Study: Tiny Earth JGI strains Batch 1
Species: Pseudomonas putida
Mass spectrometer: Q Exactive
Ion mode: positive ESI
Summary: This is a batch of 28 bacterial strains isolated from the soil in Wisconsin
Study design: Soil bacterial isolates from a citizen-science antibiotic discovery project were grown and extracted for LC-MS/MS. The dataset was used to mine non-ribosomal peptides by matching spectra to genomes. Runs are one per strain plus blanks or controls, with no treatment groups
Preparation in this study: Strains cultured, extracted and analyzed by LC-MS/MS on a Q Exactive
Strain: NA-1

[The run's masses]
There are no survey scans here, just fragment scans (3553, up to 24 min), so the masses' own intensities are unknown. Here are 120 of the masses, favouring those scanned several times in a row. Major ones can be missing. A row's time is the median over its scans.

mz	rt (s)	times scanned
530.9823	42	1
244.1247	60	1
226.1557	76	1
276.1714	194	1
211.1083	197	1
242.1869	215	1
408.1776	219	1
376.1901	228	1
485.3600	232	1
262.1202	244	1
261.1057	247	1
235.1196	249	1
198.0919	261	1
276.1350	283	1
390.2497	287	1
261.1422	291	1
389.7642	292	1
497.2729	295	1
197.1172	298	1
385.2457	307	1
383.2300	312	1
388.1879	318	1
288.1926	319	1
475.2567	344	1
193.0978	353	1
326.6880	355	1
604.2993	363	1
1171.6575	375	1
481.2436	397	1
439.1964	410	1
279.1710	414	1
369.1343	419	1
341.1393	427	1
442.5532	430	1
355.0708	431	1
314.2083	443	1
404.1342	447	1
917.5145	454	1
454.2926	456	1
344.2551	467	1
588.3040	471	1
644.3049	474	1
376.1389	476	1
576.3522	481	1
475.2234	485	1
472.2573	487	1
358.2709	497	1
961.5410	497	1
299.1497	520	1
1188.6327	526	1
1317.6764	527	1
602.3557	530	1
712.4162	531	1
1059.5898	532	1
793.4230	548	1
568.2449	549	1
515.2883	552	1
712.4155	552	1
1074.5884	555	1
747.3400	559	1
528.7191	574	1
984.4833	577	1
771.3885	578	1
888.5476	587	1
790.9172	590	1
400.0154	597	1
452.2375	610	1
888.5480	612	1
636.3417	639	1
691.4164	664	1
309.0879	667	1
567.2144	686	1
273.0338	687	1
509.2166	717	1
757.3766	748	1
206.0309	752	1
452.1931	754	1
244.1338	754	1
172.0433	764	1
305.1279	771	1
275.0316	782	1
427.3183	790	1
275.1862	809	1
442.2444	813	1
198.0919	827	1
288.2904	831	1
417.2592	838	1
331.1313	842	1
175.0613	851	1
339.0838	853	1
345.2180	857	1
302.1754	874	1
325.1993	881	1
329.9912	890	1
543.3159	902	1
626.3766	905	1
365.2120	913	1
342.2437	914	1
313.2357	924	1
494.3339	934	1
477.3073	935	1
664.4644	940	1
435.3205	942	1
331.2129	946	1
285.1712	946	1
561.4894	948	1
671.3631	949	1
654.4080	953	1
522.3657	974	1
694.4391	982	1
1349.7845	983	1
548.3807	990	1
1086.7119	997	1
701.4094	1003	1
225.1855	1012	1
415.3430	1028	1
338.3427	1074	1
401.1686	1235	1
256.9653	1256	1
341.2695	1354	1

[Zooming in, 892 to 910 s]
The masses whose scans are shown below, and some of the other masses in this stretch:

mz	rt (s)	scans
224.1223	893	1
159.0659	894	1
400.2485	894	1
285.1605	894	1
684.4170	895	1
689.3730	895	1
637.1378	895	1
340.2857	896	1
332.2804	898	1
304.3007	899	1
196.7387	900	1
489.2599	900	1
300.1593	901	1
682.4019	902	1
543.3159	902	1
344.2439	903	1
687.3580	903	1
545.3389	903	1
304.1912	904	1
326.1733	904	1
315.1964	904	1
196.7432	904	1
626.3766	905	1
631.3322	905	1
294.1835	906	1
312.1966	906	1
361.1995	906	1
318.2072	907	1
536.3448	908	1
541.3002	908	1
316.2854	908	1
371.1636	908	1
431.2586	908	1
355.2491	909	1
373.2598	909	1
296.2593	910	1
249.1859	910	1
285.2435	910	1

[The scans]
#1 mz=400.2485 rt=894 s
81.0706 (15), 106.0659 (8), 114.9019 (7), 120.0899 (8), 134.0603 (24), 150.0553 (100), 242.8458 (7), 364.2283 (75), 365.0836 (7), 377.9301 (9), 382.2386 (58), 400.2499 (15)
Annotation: Ion C24H34NO4+, likely [M+H]+ of C24H33NO4; structure open.
Assigned peaks:
- 81.0706 C6H9+
- 106.0659 C7H8N+
- 134.0603 C8H8NO+
- 150.0553 C8H8NO2+
- 364.2283 C24H30NO2+
- 382.2386 C24H32NO3+
- 400.2499 C24H34NO4+ (precursor)
Chance of each structure for C24H33NO4 [M+H]+:
- CC(=CCCC(C)=CCc1cc(C(=O)O)ccc1N)CCC=C(C)CCC(=O)O (in silico): 0.17
- none of these: 0.83

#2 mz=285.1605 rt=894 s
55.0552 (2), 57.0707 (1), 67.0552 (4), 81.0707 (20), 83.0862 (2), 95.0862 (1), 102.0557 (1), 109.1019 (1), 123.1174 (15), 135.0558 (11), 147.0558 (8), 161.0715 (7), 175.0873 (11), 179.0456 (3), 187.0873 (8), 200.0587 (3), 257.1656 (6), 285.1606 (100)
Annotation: The ion is C17H21N2O2+.
Assigned peaks:
- 55.0552 C4H7+
- 67.0552 C5H7+
- 81.0707 C6H9+
- 83.0862 C6H11+
- 95.0862 C7H11+
- 102.0557 C4H8NO2+
- 123.1174 C9H15+
- 135.0558 C7H7N2O+
- 147.0558 C8H7N2O+
- 161.0715 C9H9N2O+
- 175.0873 C10H11N2O+
- 187.0873 C11H11N2O+
- 200.0587 C11H8N2O2+•
- 257.1656 C16H21N2O+
- 285.1606 C17H21N2O2+ (precursor)

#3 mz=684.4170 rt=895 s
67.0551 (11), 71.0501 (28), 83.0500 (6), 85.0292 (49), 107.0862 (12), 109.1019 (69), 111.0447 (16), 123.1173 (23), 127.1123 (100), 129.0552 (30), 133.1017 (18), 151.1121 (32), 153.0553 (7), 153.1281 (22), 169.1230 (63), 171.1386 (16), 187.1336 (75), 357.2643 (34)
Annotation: Ion formula probably C32H62NO14+. This ion alone may not settle the call.
Assigned peaks:
- 67.0551 C5H7+
- 71.0501 C4H7O+
- 83.0500 C5H7O+
- 85.0292 C4H5O2+
- 107.0862 C8H11+
- 109.1019 C8H13+
- 111.0447 C6H7O2+
- 123.1173 C9H15+
- 127.1123 C8H15O+
- 129.0552 C6H9O3+
- 133.1017 C10H13+
- 151.1121 C10H15O+
- 153.0553 C8H9O3+
- 153.1281 C10H17O+
- 169.1230 C10H17O2+
- 171.1386 C10H19O2+
- 187.1336 C10H19O3+
- 357.2643 C20H37O5+

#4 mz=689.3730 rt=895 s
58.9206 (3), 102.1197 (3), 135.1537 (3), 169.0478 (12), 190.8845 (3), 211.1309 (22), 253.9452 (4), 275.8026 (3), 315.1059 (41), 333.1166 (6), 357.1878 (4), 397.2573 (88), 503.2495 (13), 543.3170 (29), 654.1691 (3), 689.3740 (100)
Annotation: Ion formula probably C32H58NaO14+.
Assigned peaks:
- 169.0478 C6H10NaO4+
- 211.1309 C10H20NaO3+
- 315.1059 C12H20NaO8+
- 333.1166 C12H22NaO9+
- 397.2573 C20H38NaO6+
- 543.3170 C26H48NaO10+
- 689.3740 C32H58NaO14+ (precursor)

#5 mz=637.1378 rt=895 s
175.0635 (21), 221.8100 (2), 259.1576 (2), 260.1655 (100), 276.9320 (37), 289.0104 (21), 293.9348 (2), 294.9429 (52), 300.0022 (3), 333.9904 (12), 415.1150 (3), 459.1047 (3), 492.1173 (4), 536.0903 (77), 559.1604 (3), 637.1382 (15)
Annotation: Ranked ion formulas (unconfirmed): C23H29N2O19+ 0.41.

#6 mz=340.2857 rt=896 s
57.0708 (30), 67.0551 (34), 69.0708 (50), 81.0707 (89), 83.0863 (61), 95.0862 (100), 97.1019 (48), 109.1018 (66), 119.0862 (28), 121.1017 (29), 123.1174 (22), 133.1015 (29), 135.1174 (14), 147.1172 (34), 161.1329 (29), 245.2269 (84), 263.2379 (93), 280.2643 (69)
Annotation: The ion is C20H38NO3+.
Assigned peaks:
- 57.0708 C4H9+
- 67.0551 C5H7+
- 69.0708 C5H9+
- 81.0707 C6H9+
- 83.0863 C6H11+
- 95.0862 C7H11+
- 97.1019 C7H13+
- 109.1018 C8H13+
- 119.0862 C9H11+
- 121.1017 C9H13+
- 123.1174 C9H15+
- 133.1015 C10H13+
- 135.1174 C10H15+
- 147.1172 C11H15+
- 161.1329 C12H17+
- 245.2269 C18H29+
- 263.2379 C18H31O+
- 280.2643 C18H34NO+

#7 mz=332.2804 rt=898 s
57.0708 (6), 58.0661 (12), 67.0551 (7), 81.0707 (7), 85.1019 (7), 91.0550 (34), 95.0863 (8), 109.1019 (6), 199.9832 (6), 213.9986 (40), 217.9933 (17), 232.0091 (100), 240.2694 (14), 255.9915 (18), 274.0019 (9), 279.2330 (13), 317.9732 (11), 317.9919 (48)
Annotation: Ion formula probably C18H38NO4+. Some main peaks are unassigned, so the spectrum may be mixed.

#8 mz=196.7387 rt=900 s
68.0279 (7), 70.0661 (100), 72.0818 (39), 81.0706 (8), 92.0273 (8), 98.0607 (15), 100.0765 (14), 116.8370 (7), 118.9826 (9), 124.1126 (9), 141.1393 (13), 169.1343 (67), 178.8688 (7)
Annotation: No annotation.

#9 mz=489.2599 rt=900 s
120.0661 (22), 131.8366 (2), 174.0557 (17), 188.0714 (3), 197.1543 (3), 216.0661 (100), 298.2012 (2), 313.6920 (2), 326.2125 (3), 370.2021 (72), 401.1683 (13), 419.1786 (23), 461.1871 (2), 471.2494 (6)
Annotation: Low-mass fragments fit 120.0661 C4H10NO3+. Ranked ion formulas (unconfirmed): C26H37N2O7+ 0.18.

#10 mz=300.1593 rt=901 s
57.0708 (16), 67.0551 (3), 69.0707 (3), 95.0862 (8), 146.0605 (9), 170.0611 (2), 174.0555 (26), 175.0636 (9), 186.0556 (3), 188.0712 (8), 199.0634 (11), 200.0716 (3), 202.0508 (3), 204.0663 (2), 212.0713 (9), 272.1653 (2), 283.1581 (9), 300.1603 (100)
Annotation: Low-mass fragments fit 95.0862 C7H11+.

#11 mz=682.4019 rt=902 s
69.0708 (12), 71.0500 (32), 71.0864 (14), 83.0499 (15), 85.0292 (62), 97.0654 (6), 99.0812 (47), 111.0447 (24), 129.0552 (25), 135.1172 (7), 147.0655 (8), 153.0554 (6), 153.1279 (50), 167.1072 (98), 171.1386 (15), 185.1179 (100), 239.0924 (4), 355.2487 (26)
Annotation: Ion formula probably C32H60NO14+. This ion alone may not settle the call.
Assigned peaks:
- 69.0708 C5H9+
- 71.0500 C4H7O+
- 71.0864 C5H11+
- 83.0499 C5H7O+
- 85.0292 C4H5O2+
- 97.0654 C6H9O+
- 99.0812 C6H11O+
- 111.0447 C6H7O2+
- 129.0552 C6H9O3+
- 135.1172 C10H15+
- 147.0655 C6H11O4+
- 153.0554 C8H9O3+
- 153.1279 C10H17O+
- 167.1072 C10H15O2+
- 171.1386 C10H19O2+
- 185.1179 C10H17O3+
- 355.2487 C20H35O5+

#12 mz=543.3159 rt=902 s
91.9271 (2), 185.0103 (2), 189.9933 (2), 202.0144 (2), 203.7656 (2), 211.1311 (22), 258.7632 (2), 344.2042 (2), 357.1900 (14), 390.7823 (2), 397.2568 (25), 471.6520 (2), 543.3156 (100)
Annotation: Ion C26H48NaO10+, likely [M+Na]+ of C26H48O10; structure open.
Assigned peaks:
- 211.1311 C10H20NaO3+
- 357.1900 C16H30NaO7+
- 397.2568 C20H38NaO6+
- 543.3156 C26H48NaO10+ (precursor)

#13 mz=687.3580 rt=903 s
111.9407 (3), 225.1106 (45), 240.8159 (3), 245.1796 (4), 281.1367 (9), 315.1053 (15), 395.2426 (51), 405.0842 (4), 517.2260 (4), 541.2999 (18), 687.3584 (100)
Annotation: Ion formula probably C32H56NaO14+.
Assigned peaks:
- 225.1106 C10H18NaO4+
- 281.1367 C13H22NaO5+
- 395.2426 C20H36NaO6+
- 541.2999 C26H46NaO10+
- 687.3584 C32H56NaO14+ (precursor)

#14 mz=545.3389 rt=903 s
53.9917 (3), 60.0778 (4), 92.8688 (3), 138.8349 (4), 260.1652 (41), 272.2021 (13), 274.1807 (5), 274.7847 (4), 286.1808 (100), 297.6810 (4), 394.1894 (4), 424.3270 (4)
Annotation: Ranked ion formulas (unconfirmed): C34H45N2O4+ 0.52. The first would be C34H44N2O4 as [M+H]+. Under C34H45N2O4+: peaks explained: 286.1808 C18H24NO2+, 274.1807 C17H24NO2+, 272.2021 C18H26NO+, 260.1652 C16H22NO2+.

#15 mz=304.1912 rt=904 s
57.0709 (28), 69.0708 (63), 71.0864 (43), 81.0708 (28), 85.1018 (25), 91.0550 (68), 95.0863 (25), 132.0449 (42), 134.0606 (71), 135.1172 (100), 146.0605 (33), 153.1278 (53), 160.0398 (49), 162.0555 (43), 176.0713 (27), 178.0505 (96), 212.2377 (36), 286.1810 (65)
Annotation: The ion is C18H26NO3+.
Assigned peaks:
- 57.0709 C4H9+
- 69.0708 C5H9+
- 71.0864 C5H11+
- 81.0708 C6H9+
- 85.1018 C6H13+
- 91.0550 C7H7+
- 95.0863 C7H11+
- 132.0449 C8H6NO+
- 134.0606 C8H8NO+
- 135.1172 C10H15+
- 146.0605 C9H8NO+
- 153.1278 C10H17O+
- 160.0398 C9H6NO2+
- 162.0555 C9H8NO2+
- 176.0713 C10H10NO2+
- 178.0505 C9H8NO3+
- 286.1810 C18H24NO2+

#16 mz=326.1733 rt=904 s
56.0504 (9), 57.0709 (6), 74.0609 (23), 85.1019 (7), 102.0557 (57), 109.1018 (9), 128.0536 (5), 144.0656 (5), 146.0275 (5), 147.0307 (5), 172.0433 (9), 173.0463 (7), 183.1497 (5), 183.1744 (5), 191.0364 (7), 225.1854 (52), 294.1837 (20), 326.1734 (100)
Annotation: Ion C18H25NNaO3+, likely [M+Na]+ of C18H25NO3; structure open. This ion alone may not settle the call.
Assigned peaks:
- 56.0504 C3H6N+
- 57.0709 C4H9+
- 74.0609 C3H8NO+
- 85.1019 C6H13+
- 102.0557 C4H8NO2+
- 109.1018 C8H13+
- 144.0656 C6H10NO3+
- 173.0463 C8H8NNaO2+•
- 183.1744 C12H23O+
- 326.1734 C18H25NNaO3+ (precursor)

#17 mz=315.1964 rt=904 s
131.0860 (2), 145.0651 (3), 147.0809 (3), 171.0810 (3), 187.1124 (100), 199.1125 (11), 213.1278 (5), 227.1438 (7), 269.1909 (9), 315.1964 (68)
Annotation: Neutral formula C20H26O3 ([M+H]+); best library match 1,4a-dimethyl-9-oxo-7-propan-2-yl-3,4,10,10a-tetrahydro-2H-phenanthrene-1-carboxylic acid, SMILES CC(C)c1ccc2c(c1)C(=O)CC1C(C)(C(=O)O)CCCC21C.
Assigned peaks:
- 131.0860 C10H11+
- 145.0651 C10H9O+
- 147.0809 C10H11O+
- 171.0810 C12H11O+
- 187.1124 C13H15O+
- 199.1125 C14H15O+
- 213.1278 C15H17O+
- 227.1438 C16H19O+
- 269.1909 C19H25O+
- 315.1964 C20H27O3+ (precursor)

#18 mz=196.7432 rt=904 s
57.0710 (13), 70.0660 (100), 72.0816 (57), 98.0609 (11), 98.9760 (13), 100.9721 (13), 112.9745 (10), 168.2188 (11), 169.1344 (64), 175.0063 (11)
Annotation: Unassigned.

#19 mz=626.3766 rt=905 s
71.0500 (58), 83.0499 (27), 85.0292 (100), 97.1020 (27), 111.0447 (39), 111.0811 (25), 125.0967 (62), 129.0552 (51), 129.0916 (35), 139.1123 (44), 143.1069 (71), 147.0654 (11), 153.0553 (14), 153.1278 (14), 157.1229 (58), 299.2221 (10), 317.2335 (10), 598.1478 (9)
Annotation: Ion formula probably C29H56NO13+.
Assigned peaks:
- 71.0500 C4H7O+
- 83.0499 C5H7O+
- 85.0292 C4H5O2+
- 97.1020 C7H13+
- 111.0447 C6H7O2+
- 111.0811 C7H11O+
- 125.0967 C8H13O+
- 129.0552 C6H9O3+
- 129.0916 C7H13O2+
- 139.1123 C9H15O+
- 143.1069 C8H15O2+
- 147.0654 C6H11O4+
- 153.0553 C8H9O3+
- 153.1278 C10H17O+
- 157.1229 C9H17O2+
- 299.2221 C17H31O4+
- 317.2335 C17H33O5+

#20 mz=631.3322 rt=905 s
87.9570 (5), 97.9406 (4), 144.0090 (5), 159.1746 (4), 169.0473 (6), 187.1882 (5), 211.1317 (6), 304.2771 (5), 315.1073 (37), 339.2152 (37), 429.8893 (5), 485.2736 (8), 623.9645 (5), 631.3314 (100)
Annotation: Ion formula probably C29H52NaO13+. This ion alone may not settle the call.
Assigned peaks:
- 159.1746 C10H23O+
- 169.0473 C6H10NaO4+
- 211.1317 C10H20NaO3+
- 304.2771 C21H36O+•
- 315.1073 C12H20NaO8+
- 339.2152 C17H32NaO5+
- 485.2736 C23H42NaO9+
- 631.3314 C29H52NaO13+ (precursor)

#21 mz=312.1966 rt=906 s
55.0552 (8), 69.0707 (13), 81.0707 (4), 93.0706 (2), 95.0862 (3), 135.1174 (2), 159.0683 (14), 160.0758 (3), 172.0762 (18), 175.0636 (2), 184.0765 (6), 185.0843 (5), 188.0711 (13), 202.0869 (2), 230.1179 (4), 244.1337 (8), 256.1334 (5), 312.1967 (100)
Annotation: C20H26NO2+ fits the precursor's mass; [M+H]+ of C20H25NO2. Structure not assigned.
Assigned peaks:
- 55.0552 C4H7+
- 69.0707 C5H9+
- 81.0707 C6H9+
- 93.0706 C7H9+
- 95.0862 C7H11+
- 135.1174 C10H15+
- 159.0683 C10H9NO+•
- 160.0758 C10H10NO+
- 172.0762 C11H10NO+
- 175.0636 C10H9NO2+•
- 184.0765 C12H10NO+
- 185.0843 C12H11NO+•
- 188.0711 C11H10NO2+
- 202.0869 C12H12NO2+
- 230.1179 C14H16NO2+
- 244.1337 C15H18NO2+
- 256.1334 C16H18NO2+
- 312.1967 C20H26NO2+ (precursor)

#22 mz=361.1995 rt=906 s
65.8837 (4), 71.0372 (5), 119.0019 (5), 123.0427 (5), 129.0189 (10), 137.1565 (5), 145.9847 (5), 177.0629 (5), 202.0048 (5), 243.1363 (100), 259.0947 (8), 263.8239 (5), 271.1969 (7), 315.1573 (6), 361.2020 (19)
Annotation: The ion is C19H30NaO5+. This ion alone may not settle the call.
Assigned peaks:
- 123.0427 C5H8NaO2+
- 129.0189 C5H5O4+
- 243.1363 C14H20NaO2+
- 259.0947 C13H16NaO4+
- 315.1573 C17H24NaO4+
- 361.2020 C19H30NaO5+ (precursor)

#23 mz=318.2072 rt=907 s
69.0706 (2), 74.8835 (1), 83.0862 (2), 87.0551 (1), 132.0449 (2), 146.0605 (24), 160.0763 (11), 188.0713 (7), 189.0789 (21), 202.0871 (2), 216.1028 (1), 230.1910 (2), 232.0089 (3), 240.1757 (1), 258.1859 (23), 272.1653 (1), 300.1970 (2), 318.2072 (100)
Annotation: The ion is C19H28NO3+.
Assigned peaks:
- 69.0706 C5H9+
- 83.0862 C6H11+
- 132.0449 C8H6NO+
- 146.0605 C9H8NO+
- 160.0763 C10H10NO+
- 188.0713 C11H10NO2+
- 189.0789 C11H11NO2+•
- 202.0871 C12H12NO2+
- 216.1028 C13H14NO2+
- 230.1910 C16H24N+
- 240.1757 C17H22N+
- 258.1859 C17H24NO+
- 272.1653 C17H22NO2+
- 300.1970 C19H26NO2+
- 318.2072 C19H28NO3+ (precursor)

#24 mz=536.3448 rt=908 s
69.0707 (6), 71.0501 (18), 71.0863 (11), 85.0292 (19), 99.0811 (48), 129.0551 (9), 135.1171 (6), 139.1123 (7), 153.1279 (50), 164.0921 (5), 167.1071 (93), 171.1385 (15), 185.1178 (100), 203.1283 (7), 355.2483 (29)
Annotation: Ion formula probably C26H50NO10+.
Assigned peaks:
- 69.0707 C5H9+
- 71.0501 C4H7O+
- 71.0863 C5H11+
- 85.0292 C4H5O2+
- 99.0811 C6H11O+
- 129.0551 C6H9O3+
- 135.1171 C10H15+
- 139.1123 C9H15O+
- 153.1279 C10H17O+
- 164.0921 C6H14NO4+
- 167.1071 C10H15O2+
- 171.1385 C10H19O2+
- 185.1178 C10H17O3+
- 203.1283 C10H19O4+
- 355.2483 C20H35O5+

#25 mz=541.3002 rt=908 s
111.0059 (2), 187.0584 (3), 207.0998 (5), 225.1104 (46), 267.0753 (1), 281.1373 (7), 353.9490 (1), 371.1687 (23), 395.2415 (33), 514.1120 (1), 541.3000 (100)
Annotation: Neutral losses: C6H10O4 to 395.2415. Ranked ion formulas (unconfirmed): C26H46NaO10+ 0.67. The first would be C26H46O10 as [M+Na]+. Under C26H46NaO10+: assigned product ions: 395.2415 C20H36NaO6+, 371.1687 C16H28NaO8+, 281.1373 C13H22NaO5+, 225.1104 C10H18NaO4+, 207.0998 C10H16NaO3+, 187.0584 C6H12NaO5+.

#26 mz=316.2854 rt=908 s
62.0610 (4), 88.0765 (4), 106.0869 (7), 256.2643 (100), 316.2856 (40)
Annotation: The ion is C18H38NO3+.
Assigned peaks:
- 106.0869 C4H12NO2+
- 256.2643 C16H34NO+
- 316.2856 C18H38NO3+ (precursor)

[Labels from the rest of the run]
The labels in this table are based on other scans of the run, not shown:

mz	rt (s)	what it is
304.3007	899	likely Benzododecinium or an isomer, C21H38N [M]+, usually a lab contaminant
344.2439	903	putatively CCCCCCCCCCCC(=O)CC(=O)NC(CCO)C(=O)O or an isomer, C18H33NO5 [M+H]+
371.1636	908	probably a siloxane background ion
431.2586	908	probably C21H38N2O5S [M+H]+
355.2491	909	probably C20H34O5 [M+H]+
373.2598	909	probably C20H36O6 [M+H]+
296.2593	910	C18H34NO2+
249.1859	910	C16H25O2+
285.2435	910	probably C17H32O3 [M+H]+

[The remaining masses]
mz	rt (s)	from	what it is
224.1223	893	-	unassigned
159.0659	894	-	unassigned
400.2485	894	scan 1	probably C24H33NO4 [M+H]+
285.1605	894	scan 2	C17H21N2O2+
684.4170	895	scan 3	tentatively C32H62NO14+
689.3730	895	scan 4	tentatively C32H58NaO14+
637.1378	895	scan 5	unassigned
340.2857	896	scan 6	C20H38NO3+
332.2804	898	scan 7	tentatively C18H38NO4+ (the spectrum may be mixed)
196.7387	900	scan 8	unassigned
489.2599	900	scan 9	unassigned
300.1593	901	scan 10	unassigned
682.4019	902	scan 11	tentatively C32H60NO14+
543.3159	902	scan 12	probably C26H48O10 [M+Na]+
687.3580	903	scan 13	tentatively C32H56NaO14+
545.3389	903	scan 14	unassigned
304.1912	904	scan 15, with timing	probably [M+H]+ of the molecule that gives 326.1733 (C18H25NO3)
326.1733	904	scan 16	probably C18H25NO3 [M+Na]+
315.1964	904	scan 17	putatively 1,4a-dimethyl-9-oxo-7-propan-2-yl-3,4,10,10a-tetrahydro-2H-phenanthrene-1-carboxylic acid, C20H26O3 [M+H]+
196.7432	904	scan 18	unassigned
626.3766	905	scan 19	tentatively C29H56NO13+
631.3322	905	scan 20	tentatively C29H52NaO13+
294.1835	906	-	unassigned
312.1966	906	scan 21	probably C20H25NO2 [M+H]+
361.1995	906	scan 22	probably C19H30NaO5+
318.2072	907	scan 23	C19H28NO3+
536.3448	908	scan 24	tentatively C26H50NO10+
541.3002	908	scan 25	unassigned
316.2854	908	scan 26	C18H38NO3+

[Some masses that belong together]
- At 904 s, 2 masses probably come from one molecule, C18H25NO3: 326.1733 [M+Na]+ and 304.1912 [M+H]+.